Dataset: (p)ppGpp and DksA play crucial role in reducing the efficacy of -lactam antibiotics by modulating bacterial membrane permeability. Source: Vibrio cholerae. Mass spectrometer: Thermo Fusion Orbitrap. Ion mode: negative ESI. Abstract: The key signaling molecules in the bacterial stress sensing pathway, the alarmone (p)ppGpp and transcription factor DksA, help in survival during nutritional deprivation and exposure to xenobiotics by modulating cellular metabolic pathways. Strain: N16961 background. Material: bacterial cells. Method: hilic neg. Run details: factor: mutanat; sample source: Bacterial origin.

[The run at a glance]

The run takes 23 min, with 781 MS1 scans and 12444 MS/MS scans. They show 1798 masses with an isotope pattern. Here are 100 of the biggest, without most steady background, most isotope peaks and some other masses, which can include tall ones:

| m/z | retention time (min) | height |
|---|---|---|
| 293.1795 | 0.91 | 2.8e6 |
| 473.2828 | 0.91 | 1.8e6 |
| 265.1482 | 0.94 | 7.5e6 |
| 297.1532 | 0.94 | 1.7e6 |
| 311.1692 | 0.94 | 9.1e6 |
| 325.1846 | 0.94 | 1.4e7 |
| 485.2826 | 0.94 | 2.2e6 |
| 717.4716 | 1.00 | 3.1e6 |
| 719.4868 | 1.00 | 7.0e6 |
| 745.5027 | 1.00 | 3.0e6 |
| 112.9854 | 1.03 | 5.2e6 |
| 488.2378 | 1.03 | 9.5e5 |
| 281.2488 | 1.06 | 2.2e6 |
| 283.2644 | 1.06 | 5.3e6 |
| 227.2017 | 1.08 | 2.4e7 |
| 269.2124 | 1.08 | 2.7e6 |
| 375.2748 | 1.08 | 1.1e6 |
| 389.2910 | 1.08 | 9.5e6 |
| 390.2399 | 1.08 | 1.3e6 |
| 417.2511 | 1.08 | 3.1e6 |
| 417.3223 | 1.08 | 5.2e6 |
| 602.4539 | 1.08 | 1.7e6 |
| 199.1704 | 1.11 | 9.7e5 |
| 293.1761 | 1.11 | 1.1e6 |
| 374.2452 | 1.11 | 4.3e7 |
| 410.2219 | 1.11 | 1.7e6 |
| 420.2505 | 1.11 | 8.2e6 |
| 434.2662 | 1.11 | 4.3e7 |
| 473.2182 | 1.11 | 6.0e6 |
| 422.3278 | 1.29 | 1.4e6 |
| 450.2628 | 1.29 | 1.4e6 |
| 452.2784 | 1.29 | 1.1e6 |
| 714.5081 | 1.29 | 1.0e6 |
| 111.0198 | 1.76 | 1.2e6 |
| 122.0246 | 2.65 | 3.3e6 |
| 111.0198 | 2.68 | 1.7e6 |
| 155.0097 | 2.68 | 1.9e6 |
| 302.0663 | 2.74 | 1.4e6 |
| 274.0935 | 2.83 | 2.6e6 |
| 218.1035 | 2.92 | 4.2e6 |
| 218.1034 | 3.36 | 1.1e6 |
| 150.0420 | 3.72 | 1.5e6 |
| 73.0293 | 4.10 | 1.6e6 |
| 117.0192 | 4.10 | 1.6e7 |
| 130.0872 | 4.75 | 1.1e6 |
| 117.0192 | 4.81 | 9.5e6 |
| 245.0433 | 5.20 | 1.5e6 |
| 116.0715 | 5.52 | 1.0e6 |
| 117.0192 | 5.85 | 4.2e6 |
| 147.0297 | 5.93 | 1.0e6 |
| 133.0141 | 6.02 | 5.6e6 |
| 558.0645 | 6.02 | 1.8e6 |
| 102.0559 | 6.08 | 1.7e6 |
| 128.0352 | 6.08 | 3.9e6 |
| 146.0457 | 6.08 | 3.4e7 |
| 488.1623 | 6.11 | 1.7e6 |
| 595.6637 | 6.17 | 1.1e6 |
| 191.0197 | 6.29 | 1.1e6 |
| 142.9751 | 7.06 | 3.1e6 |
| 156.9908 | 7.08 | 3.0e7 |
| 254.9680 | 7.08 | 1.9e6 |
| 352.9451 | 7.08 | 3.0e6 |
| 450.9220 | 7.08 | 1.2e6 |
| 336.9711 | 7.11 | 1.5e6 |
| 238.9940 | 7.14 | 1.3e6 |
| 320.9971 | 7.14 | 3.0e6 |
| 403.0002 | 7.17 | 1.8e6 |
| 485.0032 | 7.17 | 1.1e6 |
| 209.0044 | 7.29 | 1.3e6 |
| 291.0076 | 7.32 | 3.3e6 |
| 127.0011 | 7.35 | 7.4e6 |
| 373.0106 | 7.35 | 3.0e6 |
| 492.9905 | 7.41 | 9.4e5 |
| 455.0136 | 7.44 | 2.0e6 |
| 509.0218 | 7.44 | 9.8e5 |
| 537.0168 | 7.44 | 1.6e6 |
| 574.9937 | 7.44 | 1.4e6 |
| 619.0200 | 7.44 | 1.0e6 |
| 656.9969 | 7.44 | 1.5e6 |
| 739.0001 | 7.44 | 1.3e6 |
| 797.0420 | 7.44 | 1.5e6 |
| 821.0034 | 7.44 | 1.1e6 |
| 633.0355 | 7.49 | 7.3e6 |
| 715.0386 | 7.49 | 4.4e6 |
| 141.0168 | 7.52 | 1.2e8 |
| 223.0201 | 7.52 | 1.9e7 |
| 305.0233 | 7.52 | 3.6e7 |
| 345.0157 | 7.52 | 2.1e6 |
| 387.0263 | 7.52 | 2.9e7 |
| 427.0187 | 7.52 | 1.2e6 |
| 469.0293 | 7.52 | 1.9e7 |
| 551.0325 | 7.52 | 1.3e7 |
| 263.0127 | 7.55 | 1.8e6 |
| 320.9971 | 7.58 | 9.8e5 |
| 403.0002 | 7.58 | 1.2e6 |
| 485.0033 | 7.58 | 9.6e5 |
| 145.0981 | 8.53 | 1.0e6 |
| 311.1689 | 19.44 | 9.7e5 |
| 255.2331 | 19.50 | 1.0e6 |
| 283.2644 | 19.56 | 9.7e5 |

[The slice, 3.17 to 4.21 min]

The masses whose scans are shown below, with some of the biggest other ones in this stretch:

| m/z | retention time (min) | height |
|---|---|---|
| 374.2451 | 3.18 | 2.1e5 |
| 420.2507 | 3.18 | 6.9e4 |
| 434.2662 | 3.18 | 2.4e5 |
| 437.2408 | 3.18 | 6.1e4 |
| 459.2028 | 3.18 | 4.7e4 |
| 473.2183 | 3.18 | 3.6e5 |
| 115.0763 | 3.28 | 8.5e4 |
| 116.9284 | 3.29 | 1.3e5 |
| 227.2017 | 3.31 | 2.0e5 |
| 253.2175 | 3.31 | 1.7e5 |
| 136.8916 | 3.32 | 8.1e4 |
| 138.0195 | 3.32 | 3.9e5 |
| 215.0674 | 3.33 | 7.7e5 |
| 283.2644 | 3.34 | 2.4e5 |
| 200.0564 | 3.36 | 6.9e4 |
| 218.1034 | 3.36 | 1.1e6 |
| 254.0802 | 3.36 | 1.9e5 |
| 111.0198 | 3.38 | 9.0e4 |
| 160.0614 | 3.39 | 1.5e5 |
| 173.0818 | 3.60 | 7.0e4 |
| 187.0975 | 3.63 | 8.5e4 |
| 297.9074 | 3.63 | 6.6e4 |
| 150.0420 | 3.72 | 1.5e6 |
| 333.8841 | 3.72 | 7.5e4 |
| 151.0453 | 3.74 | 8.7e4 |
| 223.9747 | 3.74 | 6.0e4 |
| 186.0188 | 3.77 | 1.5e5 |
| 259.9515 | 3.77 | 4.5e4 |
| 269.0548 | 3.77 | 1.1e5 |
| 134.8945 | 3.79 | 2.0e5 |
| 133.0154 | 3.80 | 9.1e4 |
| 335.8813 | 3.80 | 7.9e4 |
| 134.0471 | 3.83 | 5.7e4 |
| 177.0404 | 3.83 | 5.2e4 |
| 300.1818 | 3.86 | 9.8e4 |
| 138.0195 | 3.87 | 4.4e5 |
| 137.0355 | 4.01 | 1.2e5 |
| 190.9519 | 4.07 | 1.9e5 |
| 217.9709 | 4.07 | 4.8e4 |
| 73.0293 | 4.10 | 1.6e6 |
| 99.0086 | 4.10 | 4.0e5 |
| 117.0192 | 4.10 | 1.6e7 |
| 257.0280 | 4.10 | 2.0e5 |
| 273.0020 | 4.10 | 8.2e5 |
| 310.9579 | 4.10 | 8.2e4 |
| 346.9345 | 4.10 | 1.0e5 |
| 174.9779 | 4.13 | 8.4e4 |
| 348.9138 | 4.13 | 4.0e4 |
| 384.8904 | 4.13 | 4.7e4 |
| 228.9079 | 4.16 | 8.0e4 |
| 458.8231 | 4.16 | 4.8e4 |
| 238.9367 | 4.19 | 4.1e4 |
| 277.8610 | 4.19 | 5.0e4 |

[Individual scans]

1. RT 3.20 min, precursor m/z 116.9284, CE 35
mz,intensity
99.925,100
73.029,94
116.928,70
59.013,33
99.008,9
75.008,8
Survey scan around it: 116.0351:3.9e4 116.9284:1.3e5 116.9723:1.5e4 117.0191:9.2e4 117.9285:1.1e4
No confident match or formula.

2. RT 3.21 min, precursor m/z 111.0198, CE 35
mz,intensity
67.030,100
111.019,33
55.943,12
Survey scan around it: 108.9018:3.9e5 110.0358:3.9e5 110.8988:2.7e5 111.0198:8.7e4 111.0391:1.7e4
C4H3N2O2-; most likely C4H4N2O2 as [M-H]-. No structure assigned. This scan alone may not settle the call. The spectrum may be mixed.
Ranked candidates for C4H4N2O2 [M-H]-: 3H-imidazole-4-carboxylic acid, O=C(O)c1c[nH]cn1, p=0.20; 1H-pyrazole-5-carboxylic acid, O=C(O)c1cc[nH]n1, p=0.03; Uracil, O=c1cc[nH]c(=O)[nH]1, p=0.03; none of these, p=0.74
Peaks: 111.019 C4H3N2O2- (precursor); 67.030 C3H3N2- (CO2 lost)

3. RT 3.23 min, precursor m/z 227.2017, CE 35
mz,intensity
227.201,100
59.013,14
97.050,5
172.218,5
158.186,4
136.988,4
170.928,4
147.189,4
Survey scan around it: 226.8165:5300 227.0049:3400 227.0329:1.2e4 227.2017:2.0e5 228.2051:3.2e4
The ion is C14H27O2-.

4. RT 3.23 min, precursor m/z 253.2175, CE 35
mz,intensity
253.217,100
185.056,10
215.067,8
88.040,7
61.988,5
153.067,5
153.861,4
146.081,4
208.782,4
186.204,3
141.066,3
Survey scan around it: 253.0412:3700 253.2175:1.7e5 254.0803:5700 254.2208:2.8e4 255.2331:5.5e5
Tentative composition C16H29O2-.

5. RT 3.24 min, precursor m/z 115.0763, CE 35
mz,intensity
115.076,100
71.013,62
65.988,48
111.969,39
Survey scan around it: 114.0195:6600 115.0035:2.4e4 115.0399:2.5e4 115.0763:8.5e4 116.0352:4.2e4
Tentative composition C6H11O2-.

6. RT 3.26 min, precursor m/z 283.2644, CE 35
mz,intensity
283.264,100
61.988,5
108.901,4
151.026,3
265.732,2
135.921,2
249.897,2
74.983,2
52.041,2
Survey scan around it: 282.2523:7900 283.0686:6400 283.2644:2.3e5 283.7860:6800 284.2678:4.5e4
Tentative composition C18H35O2-.

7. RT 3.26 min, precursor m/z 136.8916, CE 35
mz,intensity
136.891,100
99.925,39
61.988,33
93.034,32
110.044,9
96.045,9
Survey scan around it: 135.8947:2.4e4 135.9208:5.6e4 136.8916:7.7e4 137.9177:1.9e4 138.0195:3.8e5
No annotation.

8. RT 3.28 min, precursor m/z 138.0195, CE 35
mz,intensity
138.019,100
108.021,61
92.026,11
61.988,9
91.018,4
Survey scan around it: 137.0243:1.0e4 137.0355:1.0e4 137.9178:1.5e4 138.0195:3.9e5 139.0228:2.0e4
The ion is C6H4NO3-.

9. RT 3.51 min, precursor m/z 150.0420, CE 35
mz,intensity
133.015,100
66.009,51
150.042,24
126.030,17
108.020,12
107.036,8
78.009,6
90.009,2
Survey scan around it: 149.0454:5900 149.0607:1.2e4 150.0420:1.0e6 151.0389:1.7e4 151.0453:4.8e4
Level 2: guanine | C5H5N5O | [M-H]- | Nc1nc2nc[nH]c2c(=O)[nH]1. (Organoheterocyclic compounds / Imidazopyrimidines).
Peaks: 150.042 C5H4N5O- (precursor); 108.020 C4H2N3O- (CH2N2 lost); 107.036 C4H3N4- (HNCO lost); 90.009 C4N3- (CH4N2O lost); 78.009 C3N3- (C2H4N2O lost)

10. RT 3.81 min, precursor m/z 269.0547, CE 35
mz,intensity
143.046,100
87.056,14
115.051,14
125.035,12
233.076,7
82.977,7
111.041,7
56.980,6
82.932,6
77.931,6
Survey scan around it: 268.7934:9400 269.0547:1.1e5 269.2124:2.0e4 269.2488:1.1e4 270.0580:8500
C8H14ClN2O6-; most likely C8H14N2O6 as [M+Cl]-. No structure assigned.
Ranked candidates for C8H14N2O6 [M+Cl]-: O=CNCC(=O)NC1OC(CO)C(O)C1O, p=0.25; O=CNCC(=O)NC1OCC(O)C(O)C1O (in silico), p=0.10; NC(=O)CN(C=O)C1OC(CO)C(O)C1O, p=0.06; none of these, p=0.59
Peaks: 233.076 C8H13N2O6- (HCl lost); 143.046 C5H7N2O3- (C3H7ClO3 lost); 125.035 C5H5N2O2-; 115.051 C4H7N2O2- (C4H7ClO4 lost); 87.056 C3H7N2O- (C5H7ClO5 lost)

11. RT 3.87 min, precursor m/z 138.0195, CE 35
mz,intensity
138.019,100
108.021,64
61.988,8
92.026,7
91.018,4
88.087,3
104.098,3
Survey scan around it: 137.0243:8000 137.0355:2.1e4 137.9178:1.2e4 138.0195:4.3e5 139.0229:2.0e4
The ion is C6H4NO3-.

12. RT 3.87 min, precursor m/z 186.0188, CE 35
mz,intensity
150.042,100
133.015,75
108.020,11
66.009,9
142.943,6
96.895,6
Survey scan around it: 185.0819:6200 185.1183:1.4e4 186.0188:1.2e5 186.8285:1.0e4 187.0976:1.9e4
This mass peaks at the same time as that of scan 9, and together they fit one molecule, C5H5N5O, as [M-H]- there and [M+Cl]- here. [M+Cl]- of C5H5N5O, probably guanine, Nc1nc(O)c2[nH]cnc2n1.
Ranked candidates for C5H5N5O [M+Cl]-: guanine, Nc1nc(O)c2[nH]cnc2n1, p=0.85; none of these, p=0.15
Peaks: 150.042 C5H4N5O- (HCl lost); 108.020 C4H2N3O- (CH3ClN2 lost)

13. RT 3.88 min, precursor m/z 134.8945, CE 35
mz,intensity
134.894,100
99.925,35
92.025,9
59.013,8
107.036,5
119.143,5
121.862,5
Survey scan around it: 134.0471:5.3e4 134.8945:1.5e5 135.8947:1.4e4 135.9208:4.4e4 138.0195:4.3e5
No confident match or formula.

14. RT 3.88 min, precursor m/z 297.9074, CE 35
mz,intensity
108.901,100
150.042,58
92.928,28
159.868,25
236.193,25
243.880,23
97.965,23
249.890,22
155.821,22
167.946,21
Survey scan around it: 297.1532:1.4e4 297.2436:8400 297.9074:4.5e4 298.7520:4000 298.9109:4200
Reads as inorganic or metal-containing ion.

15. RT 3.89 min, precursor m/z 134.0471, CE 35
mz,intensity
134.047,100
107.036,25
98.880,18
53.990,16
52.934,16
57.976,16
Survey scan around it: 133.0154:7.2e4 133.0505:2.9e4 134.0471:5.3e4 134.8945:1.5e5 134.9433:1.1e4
Tentative composition C5H4N5-.

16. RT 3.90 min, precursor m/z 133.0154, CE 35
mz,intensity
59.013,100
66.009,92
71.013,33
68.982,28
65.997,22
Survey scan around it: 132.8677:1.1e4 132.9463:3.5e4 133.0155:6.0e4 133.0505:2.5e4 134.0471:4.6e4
This mass peaks at the same time as that of scan 9, whose fragments include this mass, so it may be a piece broken off in the ion source. Going by this scan only: The ion is C5HN4O-. May be an in-source fragment. The spectrum may be mixed.

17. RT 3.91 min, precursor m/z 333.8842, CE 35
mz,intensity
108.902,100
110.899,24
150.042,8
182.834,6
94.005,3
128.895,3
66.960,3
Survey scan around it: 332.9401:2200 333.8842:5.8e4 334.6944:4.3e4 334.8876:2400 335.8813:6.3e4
Reads as inorganic or metal-containing ion.

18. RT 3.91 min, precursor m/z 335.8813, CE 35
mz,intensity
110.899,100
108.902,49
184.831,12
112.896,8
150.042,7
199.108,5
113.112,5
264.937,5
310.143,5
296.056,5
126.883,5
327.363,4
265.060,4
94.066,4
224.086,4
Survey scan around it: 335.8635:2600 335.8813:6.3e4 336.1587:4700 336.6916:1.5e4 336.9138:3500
Reads as inorganic or metal-containing ion.

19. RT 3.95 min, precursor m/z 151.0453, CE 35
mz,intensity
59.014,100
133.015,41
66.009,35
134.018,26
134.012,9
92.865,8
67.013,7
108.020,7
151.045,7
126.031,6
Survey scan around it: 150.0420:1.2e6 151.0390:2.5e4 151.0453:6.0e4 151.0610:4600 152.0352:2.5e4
The ion is C5H4N5O-. What was isolated is the M+1 isotope of that ion.

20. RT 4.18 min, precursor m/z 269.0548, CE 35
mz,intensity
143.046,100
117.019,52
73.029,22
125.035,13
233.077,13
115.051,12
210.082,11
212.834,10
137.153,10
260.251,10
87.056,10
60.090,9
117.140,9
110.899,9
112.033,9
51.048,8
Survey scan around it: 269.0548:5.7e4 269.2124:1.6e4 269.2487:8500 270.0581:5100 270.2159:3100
The ion is C8H14ClN2O6-. Another ion of the same compound would help confirm this.
Peaks: 233.077 C8H13N2O6- (HCl lost); 143.046 C5H7N2O3- (C3H7ClO3 lost); 125.035 C5H5N2O2-; 117.019 C4H5O4- (C4H9ClN2O2 lost); 115.051 C4H7N2O2- (C4H7ClO4 lost); 87.056 C3H7N2O- (C5H7ClO5 lost); 73.029 C3H5O2- (C5H9ClN2O4 lost)

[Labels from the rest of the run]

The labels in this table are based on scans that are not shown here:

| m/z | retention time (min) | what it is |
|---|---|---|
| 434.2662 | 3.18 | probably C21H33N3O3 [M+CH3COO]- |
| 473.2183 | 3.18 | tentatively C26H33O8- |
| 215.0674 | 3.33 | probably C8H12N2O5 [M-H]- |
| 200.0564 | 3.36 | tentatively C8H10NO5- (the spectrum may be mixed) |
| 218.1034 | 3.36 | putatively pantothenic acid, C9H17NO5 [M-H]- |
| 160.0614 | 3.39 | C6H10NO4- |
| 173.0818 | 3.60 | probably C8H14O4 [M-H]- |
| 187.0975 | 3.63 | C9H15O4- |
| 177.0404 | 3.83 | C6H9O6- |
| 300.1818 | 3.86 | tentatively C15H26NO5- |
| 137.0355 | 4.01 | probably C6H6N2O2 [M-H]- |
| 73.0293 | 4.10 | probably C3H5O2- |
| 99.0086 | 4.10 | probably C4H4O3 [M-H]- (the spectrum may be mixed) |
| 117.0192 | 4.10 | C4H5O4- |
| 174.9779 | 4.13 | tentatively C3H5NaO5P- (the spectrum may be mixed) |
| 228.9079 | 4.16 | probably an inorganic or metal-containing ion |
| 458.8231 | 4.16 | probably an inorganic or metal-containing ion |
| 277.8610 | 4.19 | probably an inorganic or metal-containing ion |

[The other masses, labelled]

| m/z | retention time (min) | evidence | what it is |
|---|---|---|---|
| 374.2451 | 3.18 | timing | probably [M-H]- of the molecule that gives 434.2662 (C21H33N3O3) |
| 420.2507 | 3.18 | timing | probably [M+HCOO]- of the molecule that gives 434.2662 (C21H33N3O3) |
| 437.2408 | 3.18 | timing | probably [M+NO3]- of the molecule that gives 434.2662 (C21H33N3O3) |
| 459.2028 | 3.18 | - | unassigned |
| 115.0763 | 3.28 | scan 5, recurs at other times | tentatively C6H11O2- (perhaps background, or a peak's tail) |
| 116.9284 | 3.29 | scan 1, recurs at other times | unassigned (perhaps background, or a peak's tail) |
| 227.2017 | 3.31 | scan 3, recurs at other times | probably C14H27O2- (perhaps background, or a peak's tail) |
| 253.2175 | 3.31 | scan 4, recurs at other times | tentatively C16H29O2- (perhaps background, or a peak's tail) |
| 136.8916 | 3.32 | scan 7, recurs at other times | unassigned (perhaps background, or a peak's tail) |
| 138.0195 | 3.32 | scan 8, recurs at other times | probably C6H4NO3- (perhaps background, or a peak's tail) |
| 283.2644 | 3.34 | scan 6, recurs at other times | tentatively C18H35O2- (perhaps background, or a peak's tail) |
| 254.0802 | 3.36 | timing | probably [M+Cl]- of the molecule that gives 218.1034 (putatively pantothenic acid) |
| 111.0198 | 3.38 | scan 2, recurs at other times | probably C4H4N2O2 [M-H]- (the spectrum may be mixed) (perhaps background, or a peak's tail) |
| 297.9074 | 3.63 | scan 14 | probably an inorganic or metal-containing ion |
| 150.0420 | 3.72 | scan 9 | putatively guanine, C5H5N5O [M-H]- |
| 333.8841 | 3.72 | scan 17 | probably an inorganic or metal-containing ion |
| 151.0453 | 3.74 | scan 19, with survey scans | probably an isotope peak of 150.0420 |
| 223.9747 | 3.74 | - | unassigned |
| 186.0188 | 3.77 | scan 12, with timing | probably [M+Cl]- of the molecule that gives 150.0420 (putatively guanine) |
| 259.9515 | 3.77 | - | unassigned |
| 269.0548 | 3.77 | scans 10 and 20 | probably C8H14N2O6 [M+Cl]- |
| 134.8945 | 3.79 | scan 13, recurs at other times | unassigned (perhaps background, or a peak's tail) |
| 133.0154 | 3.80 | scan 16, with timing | C5HN4O-, probably an in-source fragment of the molecule that gives 150.0420 (putatively guanine) |
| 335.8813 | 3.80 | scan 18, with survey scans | probably an isotope peak of 333.8841 |
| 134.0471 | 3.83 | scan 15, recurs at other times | tentatively C5H4N5- (perhaps background, or a peak's tail) |
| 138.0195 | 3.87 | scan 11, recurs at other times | probably C6H4NO3- (perhaps background, or a peak's tail) |
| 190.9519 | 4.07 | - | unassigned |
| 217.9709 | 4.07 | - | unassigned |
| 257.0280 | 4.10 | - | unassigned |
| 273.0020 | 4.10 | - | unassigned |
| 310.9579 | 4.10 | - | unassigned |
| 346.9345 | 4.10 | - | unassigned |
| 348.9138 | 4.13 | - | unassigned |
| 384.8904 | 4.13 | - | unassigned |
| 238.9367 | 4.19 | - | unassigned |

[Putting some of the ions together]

- At 3.18 min, 4 masses probably come from one molecule, C21H33N3O3: 434.2662 [M+CH3COO]-, 374.2451 [M-H]-, 420.2507 [M+HCOO]- and 437.2408 [M+NO3]-.
- At 3.36 min, 2 masses probably come from one molecule, putatively pantothenic acid (C9H17NO5): 218.1034 [M-H]- and 254.0802 [M+Cl]-.
- At 3.72 min, 3 masses probably come from one molecule, putatively guanine (C5H5N5O): 150.0420 [M-H]-, 186.0188 [M+Cl]- and 133.0154 fragment.